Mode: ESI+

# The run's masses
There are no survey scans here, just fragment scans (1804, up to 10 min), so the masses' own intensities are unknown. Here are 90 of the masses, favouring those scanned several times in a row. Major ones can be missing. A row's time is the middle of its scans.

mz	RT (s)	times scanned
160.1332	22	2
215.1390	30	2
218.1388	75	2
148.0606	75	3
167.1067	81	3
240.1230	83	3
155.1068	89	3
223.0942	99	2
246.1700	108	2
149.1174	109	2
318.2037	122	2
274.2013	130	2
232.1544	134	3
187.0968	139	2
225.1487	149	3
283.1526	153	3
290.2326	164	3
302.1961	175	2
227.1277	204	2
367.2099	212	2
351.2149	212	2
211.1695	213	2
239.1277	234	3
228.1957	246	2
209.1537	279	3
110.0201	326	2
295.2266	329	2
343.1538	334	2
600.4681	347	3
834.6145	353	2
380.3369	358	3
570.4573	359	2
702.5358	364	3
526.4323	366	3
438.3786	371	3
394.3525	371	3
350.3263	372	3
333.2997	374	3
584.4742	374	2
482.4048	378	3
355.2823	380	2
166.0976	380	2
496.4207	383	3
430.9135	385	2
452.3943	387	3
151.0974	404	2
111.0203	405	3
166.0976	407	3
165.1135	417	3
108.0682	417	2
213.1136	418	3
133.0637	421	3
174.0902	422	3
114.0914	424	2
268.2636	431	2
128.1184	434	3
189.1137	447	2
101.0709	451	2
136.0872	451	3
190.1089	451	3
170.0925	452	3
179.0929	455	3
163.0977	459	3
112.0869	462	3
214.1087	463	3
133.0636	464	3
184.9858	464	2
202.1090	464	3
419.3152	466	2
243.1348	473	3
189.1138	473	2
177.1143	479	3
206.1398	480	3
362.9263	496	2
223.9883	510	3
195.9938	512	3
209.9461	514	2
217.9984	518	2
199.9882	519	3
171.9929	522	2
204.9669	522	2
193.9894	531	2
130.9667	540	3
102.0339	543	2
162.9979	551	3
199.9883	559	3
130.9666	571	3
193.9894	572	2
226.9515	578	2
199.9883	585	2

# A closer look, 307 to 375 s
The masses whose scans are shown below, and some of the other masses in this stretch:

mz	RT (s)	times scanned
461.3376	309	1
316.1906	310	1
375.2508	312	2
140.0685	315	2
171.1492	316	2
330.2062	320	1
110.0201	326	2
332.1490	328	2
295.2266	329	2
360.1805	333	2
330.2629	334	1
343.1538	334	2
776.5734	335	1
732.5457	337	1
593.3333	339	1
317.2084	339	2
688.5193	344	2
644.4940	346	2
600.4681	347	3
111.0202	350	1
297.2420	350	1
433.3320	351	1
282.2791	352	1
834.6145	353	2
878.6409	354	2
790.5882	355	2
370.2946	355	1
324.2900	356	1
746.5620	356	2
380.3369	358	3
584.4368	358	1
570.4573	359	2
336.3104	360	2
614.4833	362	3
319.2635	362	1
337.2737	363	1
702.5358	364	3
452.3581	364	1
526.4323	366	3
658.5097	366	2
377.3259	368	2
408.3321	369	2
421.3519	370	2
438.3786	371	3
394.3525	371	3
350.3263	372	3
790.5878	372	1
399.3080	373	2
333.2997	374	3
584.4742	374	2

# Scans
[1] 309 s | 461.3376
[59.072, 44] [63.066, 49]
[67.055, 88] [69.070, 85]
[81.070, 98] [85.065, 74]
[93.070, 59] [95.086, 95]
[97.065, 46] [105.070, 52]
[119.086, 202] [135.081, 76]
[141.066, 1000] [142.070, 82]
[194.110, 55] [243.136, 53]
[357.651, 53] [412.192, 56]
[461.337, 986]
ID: Tentative composition C27H45N2O4+. Estimated probability 0.51.
Annotated peaks: 67.055 C5H7+; 69.070 C5H9+; 81.070 C6H9+; 85.065 C5H9O+; 93.070 C7H9+; 95.086 C7H11+; 97.065 C6H9O+; 105.070 C8H9+; 119.086 C9H11+; 135.081 C9H11O+; 141.066 C6H9N2O2+; 461.337 C27H45N2O4+ precursor

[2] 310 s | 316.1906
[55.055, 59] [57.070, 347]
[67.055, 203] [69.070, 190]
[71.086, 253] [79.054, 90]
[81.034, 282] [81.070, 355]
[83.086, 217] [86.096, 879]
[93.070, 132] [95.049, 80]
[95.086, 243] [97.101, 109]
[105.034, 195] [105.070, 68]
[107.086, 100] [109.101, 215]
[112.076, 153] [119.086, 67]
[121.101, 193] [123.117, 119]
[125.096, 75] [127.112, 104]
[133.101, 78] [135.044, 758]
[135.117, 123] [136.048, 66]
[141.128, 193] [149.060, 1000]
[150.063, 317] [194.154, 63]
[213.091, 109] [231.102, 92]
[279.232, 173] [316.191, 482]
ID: C19H26NO3+; most likely C19H25NO3 as [M+H]+. No structure assigned. Estimated probability 0.98.
Annotated peaks: 55.055 C4H7+; 57.070 C4H9+; 67.055 C5H7+; 69.070 C5H9+; 71.086 C5H11+; 79.054 C6H7+; 81.034 C5H5O+; 81.070 C6H9+; 83.086 C6H11+; 86.096 C5H12N+; 93.070 C7H9+; 95.049 C6H7O+; 95.086 C7H11+; 97.101 C7H13+; 105.034 C7H5O+; 105.070 C8H9+; 107.086 C8H11+; 109.101 C8H13+; 112.076 C6H10NO+; 119.086 C9H11+; 121.101 C9H13+; 123.117 C9H15+; 125.096 C8H13O+; 127.112 C8H15O+; 133.101 C10H13+; 135.044 C8H7O2+; 135.117 C10H15+; 141.128 C9H17O+; 149.060 C9H9O2+; 194.154 C12H20NO+; 213.091 C14H13O2+; 231.102 C14H15O3+ (loss of C5H11N); 316.191 C19H26NO3+ precursor
Candidates for C19H25NO3 [M+H]+, with the chance of each: piperettine, O=C(CCCCC=Cc1ccc2c(c1)OCO2)N1CCCCC1, p=0.18; none of these, p=0.82

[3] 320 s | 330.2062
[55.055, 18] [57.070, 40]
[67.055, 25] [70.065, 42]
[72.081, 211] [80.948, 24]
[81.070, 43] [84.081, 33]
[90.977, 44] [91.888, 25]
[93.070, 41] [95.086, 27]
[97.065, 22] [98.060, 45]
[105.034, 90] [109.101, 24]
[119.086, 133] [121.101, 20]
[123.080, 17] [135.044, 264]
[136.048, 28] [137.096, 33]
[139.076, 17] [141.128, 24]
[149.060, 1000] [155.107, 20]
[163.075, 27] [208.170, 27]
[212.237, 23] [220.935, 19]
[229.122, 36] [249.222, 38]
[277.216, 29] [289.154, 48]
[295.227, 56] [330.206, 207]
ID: C20H28NO3+; most likely C20H27NO3 as [M+H]+. No structure assigned. Estimated probability 0.96.
Annotated peaks: 70.065 C4H8N+; 72.081 C4H10N+; 81.070 C6H9+; 93.070 C7H9+; 98.060 C5H8NO+; 105.034 C7H5O+; 119.086 C9H11+; 135.044 C8H7O2+; 149.060 C9H9O2+; 330.206 C20H28NO3+ precursor
Candidates for C20H27NO3 [M+H]+, with the chance of each: Piperamide-C9:1, O=C(CCCCCCC=Cc1ccc2c(c1)OCO2)N1CCCC1, p=0.30; CC(C)CNC(=O)C=CCCCC=CCc1ccc2c(c1)OCO2, p=0.05; none of these, p=0.65

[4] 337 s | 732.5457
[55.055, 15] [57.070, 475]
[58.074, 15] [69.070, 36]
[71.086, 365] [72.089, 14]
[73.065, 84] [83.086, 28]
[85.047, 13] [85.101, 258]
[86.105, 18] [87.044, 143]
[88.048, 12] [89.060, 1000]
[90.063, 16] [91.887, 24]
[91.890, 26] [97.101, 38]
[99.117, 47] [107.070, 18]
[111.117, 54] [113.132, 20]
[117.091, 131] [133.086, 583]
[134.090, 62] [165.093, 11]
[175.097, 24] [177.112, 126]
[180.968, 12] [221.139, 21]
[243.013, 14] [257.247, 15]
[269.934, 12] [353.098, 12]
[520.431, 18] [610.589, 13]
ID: C36H78NO13+; most likely C36H74O13 as [M+NH4]+. No structure assigned. Estimated probability 0.91. Class: Organooxygen compounds.
Annotated peaks: 57.070 C4H9+; 71.086 C5H11+; 73.065 C4H9O+; 85.101 C6H13+; 87.044 C4H7O2+; 89.060 C4H9O2+; 99.117 C7H15+; 111.117 C8H15+; 117.091 C6H13O2+; 133.086 C6H13O3+; 177.112 C8H17O4+
Candidates for C36H74O13 [M+NH4]+, with the chance of each: CCCCCCCCCCCCOCCOCCOCCOCCOCCOCCOCCOCCOCCOCCOCCOCCO, p=0.46; none of these, p=0.54

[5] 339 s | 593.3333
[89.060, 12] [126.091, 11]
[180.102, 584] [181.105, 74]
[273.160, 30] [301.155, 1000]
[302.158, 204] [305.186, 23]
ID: Ion formula C33H45N4O6+; adduct and structure open. Estimated probability 1.00.
Annotated peaks: 180.102 C10H14NO2+; 301.155 C17H21N2O3+

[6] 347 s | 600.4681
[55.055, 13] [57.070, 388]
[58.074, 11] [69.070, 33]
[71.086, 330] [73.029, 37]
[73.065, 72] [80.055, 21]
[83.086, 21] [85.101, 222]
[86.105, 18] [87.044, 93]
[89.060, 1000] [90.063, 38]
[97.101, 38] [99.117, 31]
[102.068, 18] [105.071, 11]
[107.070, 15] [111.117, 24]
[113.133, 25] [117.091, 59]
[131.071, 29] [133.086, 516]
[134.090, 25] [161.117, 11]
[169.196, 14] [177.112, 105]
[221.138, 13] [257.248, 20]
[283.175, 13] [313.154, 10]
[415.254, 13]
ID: Neutral formula C30H62O10 ([M+NH4]+); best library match Polidocanol, SMILES CCCCCCCCCCCCOCCOCCOCCOCCOCCOCCOCCOCCOCCO. Branching and double-bond position are not determined by this spectrum.
Annotated peaks: 55.055 C4H7+; 57.070 C4H9+; 69.070 C5H9+; 71.086 C5H11+; 73.065 C4H9O+; 83.086 C6H11+; 85.101 C6H13+; 87.044 C4H7O2+; 89.060 C4H9O2+; 97.101 C7H13+; 99.117 C7H15+; 107.070 C4H11O3+; 111.117 C8H15+; 113.133 C8H17+; 117.091 C6H13O2+; 131.071 C6H11O3+; 133.086 C6H13O3+; 161.117 C8H17O3+; 169.196 C12H25+; 177.112 C8H17O4+; 221.138 C10H21O5+; 257.248 C16H33O2+

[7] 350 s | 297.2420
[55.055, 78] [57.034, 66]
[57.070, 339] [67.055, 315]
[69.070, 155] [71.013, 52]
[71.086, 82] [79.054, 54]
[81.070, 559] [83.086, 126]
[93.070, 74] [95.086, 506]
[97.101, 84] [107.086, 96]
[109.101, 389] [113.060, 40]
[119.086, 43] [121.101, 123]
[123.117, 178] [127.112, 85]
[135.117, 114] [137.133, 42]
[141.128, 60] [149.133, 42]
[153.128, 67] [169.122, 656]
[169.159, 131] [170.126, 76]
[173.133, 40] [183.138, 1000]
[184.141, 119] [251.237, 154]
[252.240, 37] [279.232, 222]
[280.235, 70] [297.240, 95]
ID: Ion formula C18H33O3+; adduct and structure open. Estimated probability 1.00.
Annotated peaks: 55.055 C4H7+; 57.034 C3H5O+; 57.070 C4H9+; 67.055 C5H7+; 69.070 C5H9+; 71.013 C3H3O2+; 71.086 C5H11+; 79.054 C6H7+; 81.070 C6H9+; 83.086 C6H11+; 93.070 C7H9+; 95.086 C7H11+; 97.101 C7H13+; 107.086 C8H11+; 109.101 C8H13+; 119.086 C9H11+; 121.101 C9H13+; 123.117 C9H15+; 127.112 C8H15O+; 135.117 C10H15+; 137.133 C10H17+; 141.128 C9H17O+; 149.133 C11H17+; 153.128 C10H17O+; 169.122 C10H17O2+; 169.159 C11H21O+; 183.138 C11H19O2+; 251.237 C17H31O+ (loss of CH2O2); 279.232 C18H31O2+ (loss of H2O); 297.240 C18H33O3+ precursor

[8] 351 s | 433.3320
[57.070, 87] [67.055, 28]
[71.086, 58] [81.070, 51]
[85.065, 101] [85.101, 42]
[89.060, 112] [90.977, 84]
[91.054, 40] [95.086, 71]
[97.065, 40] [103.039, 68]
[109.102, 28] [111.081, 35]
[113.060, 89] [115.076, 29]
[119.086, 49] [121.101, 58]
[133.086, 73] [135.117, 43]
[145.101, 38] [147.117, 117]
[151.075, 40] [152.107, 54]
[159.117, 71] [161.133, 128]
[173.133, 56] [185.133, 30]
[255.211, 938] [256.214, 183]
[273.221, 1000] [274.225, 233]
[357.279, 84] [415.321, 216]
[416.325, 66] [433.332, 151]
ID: Ion formula C27H45O4+; adduct and structure open. Estimated probability 1.00.
Annotated peaks: 57.070 C4H9+; 71.086 C5H11+; 81.070 C6H9+; 85.065 C5H9O+; 85.101 C6H13+; 91.054 C7H7+; 95.086 C7H11+; 97.065 C6H9O+; 103.039 C4H7O3+; 113.060 C6H9O2+; 119.086 C9H11+; 121.101 C9H13+; 135.117 C10H15+; 147.117 C11H15+; 151.075 C9H11O2+; 159.117 C12H15+; 161.133 C12H17+; 173.133 C13H17+; 255.211 C19H27+; 273.221 C19H29O+; 357.279 C24H37O2+ (loss of C3H8O2); 415.321 C27H43O3+ (loss of H2O); 433.332 C27H45O4+ precursor

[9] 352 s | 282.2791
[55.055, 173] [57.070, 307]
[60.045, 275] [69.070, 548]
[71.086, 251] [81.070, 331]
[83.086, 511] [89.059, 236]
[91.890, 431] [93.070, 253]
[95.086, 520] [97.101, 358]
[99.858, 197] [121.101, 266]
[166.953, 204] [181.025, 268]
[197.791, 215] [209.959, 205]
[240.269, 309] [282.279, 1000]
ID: Ion formula C18H36NO+; adduct and structure open. Possibly formed in the source. Estimated probability 1.00.
Annotated peaks: 55.055 C4H7+; 57.070 C4H9+; 60.045 C2H6NO+; 69.070 C5H9+; 71.086 C5H11+; 81.070 C6H9+; 83.086 C6H11+; 93.070 C7H9+; 95.086 C7H11+; 97.101 C7H13+; 121.101 C9H13+; 240.269 C16H34N+ (loss of C2H2O); 282.279 C18H36NO+ precursor

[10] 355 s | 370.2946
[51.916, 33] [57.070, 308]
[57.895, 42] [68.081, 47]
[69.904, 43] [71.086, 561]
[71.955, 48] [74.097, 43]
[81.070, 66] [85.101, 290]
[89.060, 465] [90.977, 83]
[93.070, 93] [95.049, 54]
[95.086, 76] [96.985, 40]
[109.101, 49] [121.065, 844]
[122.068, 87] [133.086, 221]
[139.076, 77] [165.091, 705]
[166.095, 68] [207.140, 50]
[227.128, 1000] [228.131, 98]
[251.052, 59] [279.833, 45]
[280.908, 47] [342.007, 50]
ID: C21H40NO4+; most likely C21H36O4 as [M+NH4]+. No structure assigned. Estimated probability 0.97. Class: Phenol ethers.
Annotated peaks: 57.070 C4H9+; 71.086 C5H11+; 81.070 C6H9+; 85.101 C6H13+; 93.070 C7H9+; 95.049 C6H7O+; 95.086 C7H11+; 109.101 C8H13+; 121.065 C8H9O+; 139.076 C8H11O2+; 165.091 C10H13O2+; 227.128 C12H19O4+

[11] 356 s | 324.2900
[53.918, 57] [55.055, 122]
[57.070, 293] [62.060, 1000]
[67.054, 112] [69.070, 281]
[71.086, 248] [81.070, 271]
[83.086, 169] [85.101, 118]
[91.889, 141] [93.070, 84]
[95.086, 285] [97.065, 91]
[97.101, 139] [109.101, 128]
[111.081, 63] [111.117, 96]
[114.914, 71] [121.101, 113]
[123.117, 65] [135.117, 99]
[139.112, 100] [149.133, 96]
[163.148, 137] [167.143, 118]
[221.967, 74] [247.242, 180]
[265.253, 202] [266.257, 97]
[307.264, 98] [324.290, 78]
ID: Level 3: NAE 18:2 | C20H37NO2 | [M+H]+.
Annotated peaks: 55.055 C4H7+; 57.070 C4H9+; 62.060 C2H8NO+; 67.054 C5H7+; 69.070 C5H9+; 71.086 C5H11+; 81.070 C6H9+; 83.086 C6H11+; 85.101 C6H13+; 93.070 C7H9+; 95.086 C7H11+; 97.065 C6H9O+; 97.101 C7H13+; 109.101 C8H13+; 111.081 C7H11O+; 111.117 C8H15+; 121.101 C9H13+; 123.117 C9H15+; 135.117 C10H15+; 139.112 C9H15O+; 149.133 C11H17+; 163.148 C12H19+; 167.143 C11H19O+; 247.242 C18H31+ (loss of C2H7NO2); 265.253 C18H33O+ (loss of C2H5NO); 307.264 C20H35O2+ (loss of NH3); 324.290 C20H38NO2+ precursor

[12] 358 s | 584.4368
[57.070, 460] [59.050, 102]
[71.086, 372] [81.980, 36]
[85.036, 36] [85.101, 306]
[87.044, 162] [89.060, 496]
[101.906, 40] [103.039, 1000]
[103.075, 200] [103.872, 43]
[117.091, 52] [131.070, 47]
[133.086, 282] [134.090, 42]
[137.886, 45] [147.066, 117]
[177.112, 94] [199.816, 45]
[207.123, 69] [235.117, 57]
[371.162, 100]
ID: C29H62NO10+; most likely C29H58O10 as [M+NH4]+. No structure assigned. Estimated probability 0.98. Class: Carboxylic acids and derivatives.
Annotated peaks: 57.070 C4H9+; 59.050 C3H7O+; 71.086 C5H11+; 85.101 C6H13+; 87.044 C4H7O2+; 89.060 C4H9O2+; 103.039 C4H7O3+; 103.075 C5H11O2+; 117.091 C6H13O2+; 131.070 C6H11O3+; 133.086 C6H13O3+; 147.066 C6H11O4+; 177.112 C8H17O4+; 207.123 C9H19O5+; 235.117 C10H19O6+
Candidates for C29H58O10 [M+NH4]+, with the chance of each: CCCCCCCCCCCCCOCCOCCOCCOCCOCCOCCOCCOCC(=O)O, p=0.50; none of these, p=0.50

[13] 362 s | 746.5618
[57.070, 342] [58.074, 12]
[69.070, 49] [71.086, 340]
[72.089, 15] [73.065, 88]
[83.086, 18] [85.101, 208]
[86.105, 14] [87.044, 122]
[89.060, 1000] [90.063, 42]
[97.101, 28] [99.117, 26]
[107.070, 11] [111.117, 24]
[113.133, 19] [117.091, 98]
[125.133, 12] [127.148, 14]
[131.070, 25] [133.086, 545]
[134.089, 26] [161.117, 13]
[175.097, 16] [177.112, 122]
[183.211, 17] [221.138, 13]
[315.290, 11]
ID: C37H80NO13+; most likely C37H76O13 as [M+NH4]+. No structure assigned. Estimated probability 0.98. Class: Organooxygen compounds.
Annotated peaks: 57.070 C4H9+; 69.070 C5H9+; 71.086 C5H11+; 73.065 C4H9O+; 85.101 C6H13+; 87.044 C4H7O2+; 89.060 C4H9O2+; 117.091 C6H13O2+; 133.086 C6H13O3+; 177.112 C8H17O4+

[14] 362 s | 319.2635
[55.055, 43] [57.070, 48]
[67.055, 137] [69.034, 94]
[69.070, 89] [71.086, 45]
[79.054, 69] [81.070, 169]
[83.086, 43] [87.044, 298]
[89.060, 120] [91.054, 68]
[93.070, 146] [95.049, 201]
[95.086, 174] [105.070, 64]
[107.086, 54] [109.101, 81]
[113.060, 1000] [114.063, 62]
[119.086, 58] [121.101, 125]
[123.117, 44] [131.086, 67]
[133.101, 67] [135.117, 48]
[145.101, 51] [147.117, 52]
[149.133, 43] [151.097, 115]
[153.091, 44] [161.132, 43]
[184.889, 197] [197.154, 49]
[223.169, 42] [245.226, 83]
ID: Ion formula C21H35O2+; adduct and structure open. Estimated probability 1.00.
Annotated peaks: 55.055 C4H7+; 57.070 C4H9+; 67.055 C5H7+; 69.034 C4H5O+; 69.070 C5H9+; 71.086 C5H11+; 79.054 C6H7+; 81.070 C6H9+; 83.086 C6H11+; 87.044 C4H7O2+; 91.054 C7H7+; 93.070 C7H9+; 95.049 C6H7O+; 95.086 C7H11+; 105.070 C8H9+; 107.086 C8H11+; 109.101 C8H13+; 113.060 C6H9O2+; 119.086 C9H11+; 121.101 C9H13+; 123.117 C9H15+; 131.086 C10H11+; 133.101 C10H13+; 135.117 C10H15+; 145.101 C11H13+; 147.117 C11H15+; 149.133 C11H17+; 153.091 C9H13O2+; 161.132 C12H17+; 197.154 C12H21O2+; 223.169 C14H23O2+ (loss of C7H12); 245.226 C18H29+ (loss of C3H6O2)

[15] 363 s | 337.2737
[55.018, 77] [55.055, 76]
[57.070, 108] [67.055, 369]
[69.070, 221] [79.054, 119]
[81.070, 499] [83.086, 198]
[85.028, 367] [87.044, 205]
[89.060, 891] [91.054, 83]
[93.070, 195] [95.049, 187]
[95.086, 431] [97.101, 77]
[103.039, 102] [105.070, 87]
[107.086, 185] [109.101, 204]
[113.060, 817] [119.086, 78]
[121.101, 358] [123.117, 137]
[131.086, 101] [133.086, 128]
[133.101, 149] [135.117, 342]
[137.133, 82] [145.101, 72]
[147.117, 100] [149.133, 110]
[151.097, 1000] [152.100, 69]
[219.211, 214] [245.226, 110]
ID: Ion formula C21H37O3+; adduct and structure open. Estimated probability 0.99.
Annotated peaks: 55.018 C3H3O+; 55.055 C4H7+; 57.070 C4H9+; 67.055 C5H7+; 69.070 C5H9+; 79.054 C6H7+; 81.070 C6H9+; 83.086 C6H11+; 85.028 C4H5O2+; 87.044 C4H7O2+; 91.054 C7H7+; 93.070 C7H9+; 95.049 C6H7O+; 95.086 C7H11+; 97.101 C7H13+; 103.039 C4H7O3+; 105.070 C8H9+; 107.086 C8H11+; 109.101 C8H13+; 113.060 C6H9O2+; 119.086 C9H11+; 121.101 C9H13+; 123.117 C9H15+; 131.086 C10H11+; 133.101 C10H13+; 135.117 C10H15+; 137.133 C10H17+; 145.101 C11H13+; 147.117 C11H15+; 149.133 C11H17+; 219.211 C16H27+; 245.226 C18H29+ (loss of C3H8O3)
Candidates for C21H36O3 [M+H]+, with the chance of each: CCCCCC=CCC=CCCCCCC=CC(=O)CC(O)CO (in silico), p=0.14; CCCCCCCCC=CC=C(C)C1CCCC(CC(=O)OC)O1, p=0.03; none of these, p=0.83

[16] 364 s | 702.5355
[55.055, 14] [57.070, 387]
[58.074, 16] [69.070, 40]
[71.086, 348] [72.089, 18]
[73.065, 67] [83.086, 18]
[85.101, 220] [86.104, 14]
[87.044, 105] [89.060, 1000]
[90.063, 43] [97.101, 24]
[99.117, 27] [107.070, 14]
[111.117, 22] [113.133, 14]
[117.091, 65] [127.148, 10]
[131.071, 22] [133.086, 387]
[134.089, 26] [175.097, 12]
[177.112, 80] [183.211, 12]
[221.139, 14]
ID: C35H76NO12+; most likely C35H72O12 as [M+NH4]+. No structure assigned. Estimated probability 0.96. Class: Organooxygen compounds.
Annotated peaks: 57.070 C4H9+; 69.070 C5H9+; 71.086 C5H11+; 73.065 C4H9O+; 85.101 C6H13+; 87.044 C4H7O2+; 89.060 C4H9O2+; 117.091 C6H13O2+; 133.086 C6H13O3+; 177.112 C8H17O4+

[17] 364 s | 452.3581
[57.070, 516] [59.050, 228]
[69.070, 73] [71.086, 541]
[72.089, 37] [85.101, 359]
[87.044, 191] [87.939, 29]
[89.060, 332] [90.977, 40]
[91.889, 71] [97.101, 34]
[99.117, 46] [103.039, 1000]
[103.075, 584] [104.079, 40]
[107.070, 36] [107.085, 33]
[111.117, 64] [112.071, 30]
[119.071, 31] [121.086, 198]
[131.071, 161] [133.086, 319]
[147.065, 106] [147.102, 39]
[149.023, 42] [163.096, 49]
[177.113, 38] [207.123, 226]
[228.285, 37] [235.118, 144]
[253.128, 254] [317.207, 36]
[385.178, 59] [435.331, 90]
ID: C23H50NO7+; most likely C23H46O7 as [M+NH4]+. No structure assigned. Estimated probability 0.99. Class: Carboxylic acids and derivatives.
Annotated peaks: 57.070 C4H9+; 59.050 C3H7O+; 69.070 C5H9+; 71.086 C5H11+; 85.101 C6H13+; 87.044 C4H7O2+; 89.060 C4H9O2+; 99.117 C7H15+; 103.039 C4H7O3+; 103.075 C5H11O2+; 111.117 C8H15+; 121.086 C5H13O3+; 131.071 C6H11O3+; 133.086 C6H13O3+; 147.065 C6H11O4+; 163.096 C7H15O4+; 207.123 C9H19O5+; 235.118 C10H19O6+; 253.128 C10H21O7+; 435.331 C23H47O7+ (loss of NH3)

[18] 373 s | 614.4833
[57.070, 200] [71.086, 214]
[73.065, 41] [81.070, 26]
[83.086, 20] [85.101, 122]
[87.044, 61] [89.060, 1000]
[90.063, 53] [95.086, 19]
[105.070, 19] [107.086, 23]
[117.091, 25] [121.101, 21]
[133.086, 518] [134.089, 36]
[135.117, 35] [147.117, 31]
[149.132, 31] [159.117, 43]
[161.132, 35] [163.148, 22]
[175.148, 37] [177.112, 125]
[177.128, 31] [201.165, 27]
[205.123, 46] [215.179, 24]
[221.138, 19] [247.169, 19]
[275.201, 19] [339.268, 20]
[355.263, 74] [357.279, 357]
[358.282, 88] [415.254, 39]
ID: Tentatively CCCCCCCCCCCCCOCCOCCOCCOCCOCCOCCOCCOCCOCCO or a related isomer (C31H64O10, [M+NH4]+). Estimated probability 0.50. Class: Organooxygen compounds.
Annotated peaks: 57.070 C4H9+; 71.086 C5H11+; 73.065 C4H9O+; 85.101 C6H13+; 87.044 C4H7O2+; 89.060 C4H9O2+; 133.086 C6H13O3+; 159.117 C12H15+; 177.112 C8H17O4+; 205.123 C13H17O2+
Candidates for C31H64O10 [M+NH4]+, with the chance of each: CCCCCCCCCCCCCOCCOCCOCCOCCOCCOCCOCCOCCOCCO, p=0.38; none of these, p=0.62

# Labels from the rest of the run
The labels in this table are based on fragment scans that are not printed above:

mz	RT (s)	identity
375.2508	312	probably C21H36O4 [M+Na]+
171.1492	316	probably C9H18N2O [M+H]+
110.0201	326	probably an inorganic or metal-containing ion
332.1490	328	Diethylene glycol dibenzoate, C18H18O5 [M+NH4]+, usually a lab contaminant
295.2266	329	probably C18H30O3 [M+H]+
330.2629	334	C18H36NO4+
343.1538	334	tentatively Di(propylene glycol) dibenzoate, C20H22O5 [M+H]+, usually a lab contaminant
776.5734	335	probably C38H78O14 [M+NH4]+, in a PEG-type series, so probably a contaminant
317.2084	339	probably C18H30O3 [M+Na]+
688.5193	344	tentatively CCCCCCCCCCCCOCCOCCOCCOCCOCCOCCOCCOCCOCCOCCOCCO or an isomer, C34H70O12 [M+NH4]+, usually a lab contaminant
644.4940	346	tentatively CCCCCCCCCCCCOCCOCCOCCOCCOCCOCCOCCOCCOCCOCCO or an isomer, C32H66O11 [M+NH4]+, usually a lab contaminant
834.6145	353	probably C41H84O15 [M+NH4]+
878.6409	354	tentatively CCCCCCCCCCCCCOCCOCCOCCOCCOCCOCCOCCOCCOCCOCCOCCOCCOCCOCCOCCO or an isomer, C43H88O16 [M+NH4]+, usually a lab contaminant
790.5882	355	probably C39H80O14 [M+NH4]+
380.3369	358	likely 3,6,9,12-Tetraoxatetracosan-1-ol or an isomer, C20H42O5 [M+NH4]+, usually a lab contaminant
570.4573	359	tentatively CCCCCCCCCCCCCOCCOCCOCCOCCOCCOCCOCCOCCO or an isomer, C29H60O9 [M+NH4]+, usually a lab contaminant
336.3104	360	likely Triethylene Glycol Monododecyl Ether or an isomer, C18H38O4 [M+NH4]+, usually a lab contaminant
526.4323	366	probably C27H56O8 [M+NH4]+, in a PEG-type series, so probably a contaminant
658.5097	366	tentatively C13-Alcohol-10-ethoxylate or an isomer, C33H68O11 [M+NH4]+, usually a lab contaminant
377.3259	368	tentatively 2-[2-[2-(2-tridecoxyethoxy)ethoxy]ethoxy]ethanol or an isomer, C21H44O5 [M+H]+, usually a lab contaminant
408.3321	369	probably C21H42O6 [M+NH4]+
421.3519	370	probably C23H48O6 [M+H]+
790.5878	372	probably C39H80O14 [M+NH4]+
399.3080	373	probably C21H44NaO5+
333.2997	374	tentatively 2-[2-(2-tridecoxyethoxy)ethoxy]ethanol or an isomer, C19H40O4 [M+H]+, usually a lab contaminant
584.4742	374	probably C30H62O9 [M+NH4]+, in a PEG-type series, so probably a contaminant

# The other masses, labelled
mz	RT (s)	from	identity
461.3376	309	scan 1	tentatively C27H45N2O4+
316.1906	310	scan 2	probably C19H25NO3 [M+H]+
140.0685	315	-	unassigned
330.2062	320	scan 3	probably C20H27NO3 [M+H]+
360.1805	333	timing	probably [M+NH4]+ of the molecule that gives 343.1538 (tentatively Di(propylene glycol) dibenzoate), usually a lab contaminant
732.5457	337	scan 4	probably C36H74O13 [M+NH4]+, in a PEG-type series, so probably a contaminant
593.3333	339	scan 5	C33H45N4O6+
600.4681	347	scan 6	putatively Polidocanol or an isomer, C30H62O10 [M+NH4]+, usually a lab contaminant
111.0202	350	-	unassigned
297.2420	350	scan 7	C18H33O3+
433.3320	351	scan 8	C27H45O4+
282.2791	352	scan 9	C18H36NO+
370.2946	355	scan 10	probably C21H36O4 [M+NH4]+
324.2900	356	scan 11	NAE 18:2, C20H37NO2 [M+H]+
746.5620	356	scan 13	probably C37H76O13 [M+NH4]+
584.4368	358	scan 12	probably C29H58O10 [M+NH4]+
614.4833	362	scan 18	tentatively CCCCCCCCCCCCCOCCOCCOCCOCCOCCOCCOCCOCCOCCO or an isomer, C31H64O10 [M+NH4]+, usually a lab contaminant
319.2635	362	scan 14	C21H35O2+
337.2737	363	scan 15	C21H37O3+
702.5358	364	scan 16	probably C35H72O12 [M+NH4]+
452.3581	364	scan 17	probably C23H46O7 [M+NH4]+
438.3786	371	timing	probably [M+NH4]+ of the molecule that gives 421.3519 (C23H48O6)
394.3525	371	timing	probably [M+NH4]+ of the molecule that gives 377.3259 (C21H44O5), usually a lab contaminant
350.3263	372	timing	probably [M+NH4]+ of the molecule that gives 333.2997 (tentatively 2-[2-(2-tridecoxyethoxy)ethoxy]ethanol or an isomer), usually a lab contaminant

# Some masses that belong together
- At 334 s, 2 masses probably come from one molecule, tentatively Di(propylene glycol) dibenzoate (C20H22O5), usually a lab contaminant: 343.1538 [M+H]+ and 360.1805 [M+NH4]+.
- At 368 s, 2 masses probably come from one molecule, tentatively 2-[2-[2-(2-tridecoxyethoxy)ethoxy]ethoxy]ethanol or an isomer (C21H44O5), usually a lab contaminant: 377.3259 [M+H]+ and 394.3525 [M+NH4]+.
- At 370 s, 2 masses probably come from one molecule, C23H48O6: 421.3519 [M+H]+ and 438.3786 [M+NH4]+.
- At 374 s, 2 masses probably come from one molecule, tentatively 2-[2-(2-tridecoxyethoxy)ethoxy]ethanol or an isomer (C19H40O4), usually a lab contaminant: 333.2997 [M+H]+ and 350.3263 [M+NH4]+.